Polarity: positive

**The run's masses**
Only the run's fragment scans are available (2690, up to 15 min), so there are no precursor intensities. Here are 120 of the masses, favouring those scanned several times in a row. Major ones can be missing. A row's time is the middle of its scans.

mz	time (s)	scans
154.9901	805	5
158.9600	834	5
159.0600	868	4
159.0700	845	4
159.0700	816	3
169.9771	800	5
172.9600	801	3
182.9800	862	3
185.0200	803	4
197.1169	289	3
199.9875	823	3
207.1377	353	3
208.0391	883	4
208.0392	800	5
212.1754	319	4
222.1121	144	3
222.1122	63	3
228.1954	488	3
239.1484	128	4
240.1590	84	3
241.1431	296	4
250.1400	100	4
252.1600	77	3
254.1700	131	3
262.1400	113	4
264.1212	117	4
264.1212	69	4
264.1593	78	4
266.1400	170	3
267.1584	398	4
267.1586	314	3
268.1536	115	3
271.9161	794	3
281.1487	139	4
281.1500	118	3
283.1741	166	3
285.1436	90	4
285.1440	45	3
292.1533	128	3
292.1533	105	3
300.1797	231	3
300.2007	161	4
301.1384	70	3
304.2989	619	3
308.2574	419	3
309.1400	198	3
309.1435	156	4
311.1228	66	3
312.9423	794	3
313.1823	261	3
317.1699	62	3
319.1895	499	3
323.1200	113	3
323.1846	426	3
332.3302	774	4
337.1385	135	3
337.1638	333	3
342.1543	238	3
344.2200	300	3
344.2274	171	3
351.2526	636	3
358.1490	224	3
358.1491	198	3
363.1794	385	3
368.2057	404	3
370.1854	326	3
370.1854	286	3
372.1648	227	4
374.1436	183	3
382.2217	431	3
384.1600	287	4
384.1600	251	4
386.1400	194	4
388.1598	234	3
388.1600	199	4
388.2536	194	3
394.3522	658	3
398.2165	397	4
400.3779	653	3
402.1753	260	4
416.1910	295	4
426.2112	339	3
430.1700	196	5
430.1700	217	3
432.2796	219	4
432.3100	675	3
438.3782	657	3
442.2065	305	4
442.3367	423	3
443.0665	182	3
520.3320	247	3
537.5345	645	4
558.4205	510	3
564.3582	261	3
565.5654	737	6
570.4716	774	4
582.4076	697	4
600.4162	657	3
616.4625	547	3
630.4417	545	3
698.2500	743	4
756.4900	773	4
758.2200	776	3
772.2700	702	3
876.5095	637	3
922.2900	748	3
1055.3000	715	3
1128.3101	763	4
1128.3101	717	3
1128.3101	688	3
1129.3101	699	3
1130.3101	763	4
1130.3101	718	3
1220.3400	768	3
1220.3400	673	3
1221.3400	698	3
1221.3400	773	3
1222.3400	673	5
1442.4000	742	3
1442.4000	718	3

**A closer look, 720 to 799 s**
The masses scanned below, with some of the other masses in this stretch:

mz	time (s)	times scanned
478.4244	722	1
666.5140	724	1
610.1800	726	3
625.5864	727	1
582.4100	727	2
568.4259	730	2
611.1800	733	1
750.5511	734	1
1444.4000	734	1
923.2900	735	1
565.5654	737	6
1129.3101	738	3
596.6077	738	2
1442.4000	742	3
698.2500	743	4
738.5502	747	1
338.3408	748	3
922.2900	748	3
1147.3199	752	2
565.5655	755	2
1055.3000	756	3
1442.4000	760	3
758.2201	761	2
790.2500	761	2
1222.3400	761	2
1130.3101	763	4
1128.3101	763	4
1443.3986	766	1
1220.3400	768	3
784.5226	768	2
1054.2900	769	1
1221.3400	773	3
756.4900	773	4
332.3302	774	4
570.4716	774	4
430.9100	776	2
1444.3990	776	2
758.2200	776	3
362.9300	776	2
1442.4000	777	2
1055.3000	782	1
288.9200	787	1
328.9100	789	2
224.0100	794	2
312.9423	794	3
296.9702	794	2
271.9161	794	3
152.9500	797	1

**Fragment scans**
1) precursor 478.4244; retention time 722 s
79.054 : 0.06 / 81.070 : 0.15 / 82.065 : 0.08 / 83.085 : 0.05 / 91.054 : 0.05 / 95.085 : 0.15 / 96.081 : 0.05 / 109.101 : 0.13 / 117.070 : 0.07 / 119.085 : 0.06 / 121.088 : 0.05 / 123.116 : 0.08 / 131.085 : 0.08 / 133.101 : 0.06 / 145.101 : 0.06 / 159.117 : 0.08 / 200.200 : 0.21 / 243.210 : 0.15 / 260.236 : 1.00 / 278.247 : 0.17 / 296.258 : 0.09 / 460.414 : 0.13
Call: Tentatively the lipid Cer 30:3;O2 (C30H55NO3, [M+H]+). Estimated probability 0.50.
Peak formulas, by exact mass: 79.054 C6H7+ | 81.070 C6H9+ | 82.065 C5H8N+ | 83.085 C6H11+ | 91.054 C7H7+ | 95.085 C7H11+ | 96.081 C6H10N+ | 109.101 C8H13+ | 117.070 C9H9+ | 119.085 C9H11+ | 123.116 C9H15+ | 131.085 C10H11+ | 159.117 C12H15+ | 200.200 C12H26NO+ | 243.210 C18H27+ | 260.236 C18H30N+ | 278.247 C18H32NO+ | 296.258 C18H34NO2+ (loss of C12H22O) | 460.414 C30H54NO2+ (loss of H2O)

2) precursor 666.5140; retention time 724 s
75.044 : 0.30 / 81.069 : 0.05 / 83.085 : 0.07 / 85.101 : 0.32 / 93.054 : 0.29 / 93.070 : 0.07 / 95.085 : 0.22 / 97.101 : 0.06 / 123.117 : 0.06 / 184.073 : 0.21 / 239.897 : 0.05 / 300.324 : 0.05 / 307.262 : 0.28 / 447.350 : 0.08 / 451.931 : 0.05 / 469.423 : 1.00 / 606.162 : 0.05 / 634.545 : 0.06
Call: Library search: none. Tentative formulas, best first: C35H72NO10+, score 0.85. The first would be C35H68O10 as [M+NH4]+. Under C35H72NO10+: assigned ions: 469.423 C29H57O4+, 307.262 C20H35O2+, 300.324 C19H42NO+, 123.117 C9H15+, 97.101 C7H13+, 95.085 C7H11+, 93.070 C7H9+, 93.054 C3H9O3+, 85.101 C6H13+, 83.085 C6H11+, 81.069 C6H9+, 75.044 C3H7O2+.

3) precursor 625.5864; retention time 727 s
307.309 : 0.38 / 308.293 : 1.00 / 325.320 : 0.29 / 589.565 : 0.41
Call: Tentatively CCCCCCC(O)CCCCCCCCCCC(=O)NCCNC(=O)CCCCCCCCCCC(O)CCCCCC or a related isomer (C38H76N2O4, [M+H]+). Estimated probability 0.55. Likely class: Fatty Acyls.
Peak formulas, by exact mass: 307.309 C20H39N2+ | 308.293 C20H38NO+ | 325.320 C20H41N2O+ | 589.565 C38H73N2O2+ (loss of 2 H2O)

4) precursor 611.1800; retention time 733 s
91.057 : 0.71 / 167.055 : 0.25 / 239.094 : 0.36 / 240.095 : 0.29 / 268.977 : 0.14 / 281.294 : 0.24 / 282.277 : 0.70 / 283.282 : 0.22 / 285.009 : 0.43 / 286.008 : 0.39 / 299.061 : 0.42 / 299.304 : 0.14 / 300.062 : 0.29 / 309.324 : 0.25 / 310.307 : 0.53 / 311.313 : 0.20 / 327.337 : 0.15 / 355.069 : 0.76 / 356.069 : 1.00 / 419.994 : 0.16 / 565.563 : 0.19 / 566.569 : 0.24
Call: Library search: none. No confident formula.

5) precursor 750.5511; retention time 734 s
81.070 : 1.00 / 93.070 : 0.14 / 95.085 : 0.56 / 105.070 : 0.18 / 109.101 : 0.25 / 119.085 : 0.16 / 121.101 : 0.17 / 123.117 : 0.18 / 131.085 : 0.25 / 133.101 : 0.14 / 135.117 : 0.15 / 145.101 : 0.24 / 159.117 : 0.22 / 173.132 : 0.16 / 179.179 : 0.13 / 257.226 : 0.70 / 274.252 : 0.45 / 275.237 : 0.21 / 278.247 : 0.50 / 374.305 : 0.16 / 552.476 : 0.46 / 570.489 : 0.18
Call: Tentatively the lipid HexCer 37:5;O3 (C43H75NO9, [M+H]+). Estimated probability 0.78.
Peak formulas, by exact mass: 81.070 C6H9+ | 93.070 C7H9+ | 95.085 C7H11+ | 105.070 C8H9+ | 109.101 C8H13+ | 119.085 C9H11+ | 123.117 C9H15+ | 131.085 C10H11+ | 135.117 C10H15+ | 159.117 C12H15+ | 173.132 C13H17+ | 179.179 C13H23+ | 257.226 C19H29+ | 274.252 C19H32N+ | 275.237 C19H31O+ | 278.247 C18H32NO+ | 374.305 C24H40NO2+ | 552.476 C37H62NO2+ (loss of C6H14O7)

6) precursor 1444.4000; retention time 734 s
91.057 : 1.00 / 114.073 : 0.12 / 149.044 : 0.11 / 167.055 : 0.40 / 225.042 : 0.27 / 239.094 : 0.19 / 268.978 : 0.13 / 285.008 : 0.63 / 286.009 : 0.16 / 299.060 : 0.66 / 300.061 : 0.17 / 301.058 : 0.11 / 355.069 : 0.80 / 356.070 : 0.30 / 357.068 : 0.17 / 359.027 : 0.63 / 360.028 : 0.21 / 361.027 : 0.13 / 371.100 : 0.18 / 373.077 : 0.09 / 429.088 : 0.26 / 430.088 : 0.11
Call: Likely siloxane background ion. Estimated probability 0.95.

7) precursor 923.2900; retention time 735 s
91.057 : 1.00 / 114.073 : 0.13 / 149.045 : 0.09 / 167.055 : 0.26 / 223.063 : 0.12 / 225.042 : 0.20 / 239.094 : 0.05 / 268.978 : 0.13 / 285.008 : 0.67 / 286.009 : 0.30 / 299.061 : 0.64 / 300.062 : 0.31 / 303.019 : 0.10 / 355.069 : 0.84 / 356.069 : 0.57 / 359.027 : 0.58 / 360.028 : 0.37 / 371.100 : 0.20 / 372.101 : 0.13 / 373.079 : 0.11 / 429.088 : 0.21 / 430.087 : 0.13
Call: Likely siloxane background ion. Estimated probability 0.95.

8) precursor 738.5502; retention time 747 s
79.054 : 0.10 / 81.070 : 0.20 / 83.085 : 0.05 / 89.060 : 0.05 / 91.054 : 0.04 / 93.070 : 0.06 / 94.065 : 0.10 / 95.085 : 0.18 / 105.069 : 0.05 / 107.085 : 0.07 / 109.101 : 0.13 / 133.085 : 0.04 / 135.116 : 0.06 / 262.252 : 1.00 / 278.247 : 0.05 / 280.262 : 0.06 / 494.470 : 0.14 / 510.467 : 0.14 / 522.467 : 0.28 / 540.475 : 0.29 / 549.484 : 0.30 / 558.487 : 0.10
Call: Tentatively the lipid HexCer 36:4;O3 (C42H75NO9, [M+H]+). Estimated probability 0.83.
Peak formulas, by exact mass: 79.054 C6H7+ | 81.070 C6H9+ | 83.085 C6H11+ | 91.054 C7H7+ | 93.070 C7H9+ | 94.065 C6H8N+ | 95.085 C7H11+ | 105.069 C8H9+ | 107.085 C8H11+ | 109.101 C8H13+ | 135.116 C10H15+ | 262.252 C18H32N+ | 278.247 C18H32NO+ | 494.470 C35H60N+ | 510.467 C35H60NO+ | 540.475 C36H62NO2+ (loss of C6H14O7) | 558.487 C36H64NO3+ (loss of C6H12O6)

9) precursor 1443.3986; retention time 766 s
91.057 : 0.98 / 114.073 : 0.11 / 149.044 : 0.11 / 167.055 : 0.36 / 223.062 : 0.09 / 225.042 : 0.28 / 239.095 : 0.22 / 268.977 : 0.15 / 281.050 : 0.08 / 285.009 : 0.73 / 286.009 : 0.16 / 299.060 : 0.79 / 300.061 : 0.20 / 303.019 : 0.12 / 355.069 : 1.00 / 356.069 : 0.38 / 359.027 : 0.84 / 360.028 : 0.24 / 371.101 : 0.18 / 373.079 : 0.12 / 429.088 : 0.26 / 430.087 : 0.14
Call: Likely siloxane background ion. Estimated probability 0.95.

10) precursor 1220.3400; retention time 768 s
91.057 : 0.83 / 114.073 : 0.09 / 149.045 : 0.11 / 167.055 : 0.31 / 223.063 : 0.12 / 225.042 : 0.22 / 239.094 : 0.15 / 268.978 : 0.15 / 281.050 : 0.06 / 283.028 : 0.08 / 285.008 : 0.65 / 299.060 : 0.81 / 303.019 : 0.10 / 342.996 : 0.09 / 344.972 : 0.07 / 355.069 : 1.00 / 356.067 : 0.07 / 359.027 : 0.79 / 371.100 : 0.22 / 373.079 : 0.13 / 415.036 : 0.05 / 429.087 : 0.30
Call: Likely siloxane background ion. Estimated probability 0.95.

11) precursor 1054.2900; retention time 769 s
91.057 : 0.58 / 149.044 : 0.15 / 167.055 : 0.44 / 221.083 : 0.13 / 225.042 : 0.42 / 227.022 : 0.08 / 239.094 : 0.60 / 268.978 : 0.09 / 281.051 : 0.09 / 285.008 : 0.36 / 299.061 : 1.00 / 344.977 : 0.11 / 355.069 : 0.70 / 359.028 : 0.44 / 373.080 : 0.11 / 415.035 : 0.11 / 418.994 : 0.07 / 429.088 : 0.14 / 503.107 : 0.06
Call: Likely siloxane background ion. Estimated probability 0.95.

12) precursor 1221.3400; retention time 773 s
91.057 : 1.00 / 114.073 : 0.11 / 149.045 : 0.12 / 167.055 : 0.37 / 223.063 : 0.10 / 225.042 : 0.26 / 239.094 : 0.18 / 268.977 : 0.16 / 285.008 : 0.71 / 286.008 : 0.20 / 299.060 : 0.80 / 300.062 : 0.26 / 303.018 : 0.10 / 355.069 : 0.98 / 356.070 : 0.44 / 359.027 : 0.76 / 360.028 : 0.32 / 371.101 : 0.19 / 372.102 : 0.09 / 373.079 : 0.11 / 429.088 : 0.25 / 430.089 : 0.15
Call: Likely siloxane background ion. Estimated probability 0.95.

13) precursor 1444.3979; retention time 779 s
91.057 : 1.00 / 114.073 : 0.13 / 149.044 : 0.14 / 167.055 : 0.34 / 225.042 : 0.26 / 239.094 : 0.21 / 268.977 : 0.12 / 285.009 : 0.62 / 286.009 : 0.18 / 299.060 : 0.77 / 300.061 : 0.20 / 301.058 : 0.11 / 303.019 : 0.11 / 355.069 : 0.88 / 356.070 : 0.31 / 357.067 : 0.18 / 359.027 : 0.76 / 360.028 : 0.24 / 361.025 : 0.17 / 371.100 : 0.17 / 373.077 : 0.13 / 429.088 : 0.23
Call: Likely siloxane background ion. Estimated probability 0.95.

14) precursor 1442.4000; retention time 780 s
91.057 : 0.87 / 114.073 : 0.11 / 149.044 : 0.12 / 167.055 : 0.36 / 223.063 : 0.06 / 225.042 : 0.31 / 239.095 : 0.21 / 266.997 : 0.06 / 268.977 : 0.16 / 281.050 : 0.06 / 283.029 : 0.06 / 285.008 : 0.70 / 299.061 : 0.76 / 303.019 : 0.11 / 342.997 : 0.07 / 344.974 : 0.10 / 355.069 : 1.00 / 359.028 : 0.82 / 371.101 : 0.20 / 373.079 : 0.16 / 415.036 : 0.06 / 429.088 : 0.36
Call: Likely siloxane background ion. Estimated probability 0.95.

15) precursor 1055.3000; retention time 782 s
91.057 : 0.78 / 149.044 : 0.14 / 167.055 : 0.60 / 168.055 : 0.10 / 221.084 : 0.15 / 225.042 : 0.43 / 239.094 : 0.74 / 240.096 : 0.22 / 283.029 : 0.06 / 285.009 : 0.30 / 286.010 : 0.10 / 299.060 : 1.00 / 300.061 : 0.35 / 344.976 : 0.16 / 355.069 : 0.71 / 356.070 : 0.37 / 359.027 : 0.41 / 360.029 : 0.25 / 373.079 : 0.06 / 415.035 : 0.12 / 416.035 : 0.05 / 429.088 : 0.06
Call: Likely siloxane background ion. Estimated probability 0.95.

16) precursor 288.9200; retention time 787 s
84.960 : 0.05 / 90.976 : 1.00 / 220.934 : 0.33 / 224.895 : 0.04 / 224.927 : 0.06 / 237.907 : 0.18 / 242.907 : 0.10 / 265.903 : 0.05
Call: Likely inorganic or metal-containing ion. Estimated probability 0.80.

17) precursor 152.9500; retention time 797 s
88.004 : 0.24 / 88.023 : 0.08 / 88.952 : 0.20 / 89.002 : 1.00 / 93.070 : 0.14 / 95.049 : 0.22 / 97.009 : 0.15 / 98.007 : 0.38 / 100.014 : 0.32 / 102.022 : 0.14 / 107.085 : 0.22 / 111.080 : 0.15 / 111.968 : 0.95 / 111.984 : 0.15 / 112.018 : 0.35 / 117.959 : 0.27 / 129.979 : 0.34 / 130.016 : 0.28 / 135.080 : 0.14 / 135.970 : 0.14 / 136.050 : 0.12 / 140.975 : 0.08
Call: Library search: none. No confident formula.

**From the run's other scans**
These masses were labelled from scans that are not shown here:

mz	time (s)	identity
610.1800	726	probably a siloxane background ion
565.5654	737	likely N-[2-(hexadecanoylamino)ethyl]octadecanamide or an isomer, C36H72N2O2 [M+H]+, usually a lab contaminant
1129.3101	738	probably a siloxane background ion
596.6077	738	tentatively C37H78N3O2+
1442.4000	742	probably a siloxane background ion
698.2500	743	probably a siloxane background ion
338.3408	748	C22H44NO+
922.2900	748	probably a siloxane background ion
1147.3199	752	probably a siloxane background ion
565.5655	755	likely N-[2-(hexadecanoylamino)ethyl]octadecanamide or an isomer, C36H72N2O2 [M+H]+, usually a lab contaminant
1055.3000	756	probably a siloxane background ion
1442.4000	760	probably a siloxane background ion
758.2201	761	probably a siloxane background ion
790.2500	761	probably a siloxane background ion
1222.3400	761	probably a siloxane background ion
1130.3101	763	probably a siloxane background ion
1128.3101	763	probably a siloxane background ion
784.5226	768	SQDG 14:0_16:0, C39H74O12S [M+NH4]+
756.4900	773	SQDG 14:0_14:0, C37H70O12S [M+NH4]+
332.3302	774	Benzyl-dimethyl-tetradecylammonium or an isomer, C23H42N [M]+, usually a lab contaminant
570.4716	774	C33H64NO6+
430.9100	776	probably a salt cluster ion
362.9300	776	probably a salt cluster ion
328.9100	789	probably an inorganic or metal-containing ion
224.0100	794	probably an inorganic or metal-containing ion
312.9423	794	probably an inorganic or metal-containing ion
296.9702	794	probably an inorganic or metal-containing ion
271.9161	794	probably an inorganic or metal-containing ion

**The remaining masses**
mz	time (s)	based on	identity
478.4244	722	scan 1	tentatively Cer 30:3;O2, C30H55NO3 [M+H]+
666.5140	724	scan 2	unknown
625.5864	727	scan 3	tentatively CCCCCCC(O)CCCCCCCCCCC(=O)NCCNC(=O)CCCCCCCCCCC(O)CCCCCC or an isomer, C38H76N2O4 [M+H]+, usually a lab contaminant
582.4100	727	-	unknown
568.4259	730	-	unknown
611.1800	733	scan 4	unknown
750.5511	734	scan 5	tentatively HexCer 37:5;O3, C43H75NO9 [M+H]+
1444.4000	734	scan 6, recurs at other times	probably a siloxane background ion (perhaps background, or a peak's tail)
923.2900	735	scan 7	probably a siloxane background ion
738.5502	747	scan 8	tentatively HexCer 36:4;O3, C42H75NO9 [M+H]+
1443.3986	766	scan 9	probably a siloxane background ion
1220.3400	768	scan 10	probably a siloxane background ion
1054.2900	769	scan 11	probably a siloxane background ion
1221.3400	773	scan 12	probably a siloxane background ion
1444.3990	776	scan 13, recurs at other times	probably a siloxane background ion (perhaps background, or a peak's tail)
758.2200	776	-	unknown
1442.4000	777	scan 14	probably a siloxane background ion
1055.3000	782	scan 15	probably a siloxane background ion
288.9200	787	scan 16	probably an inorganic or metal-containing ion
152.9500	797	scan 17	unknown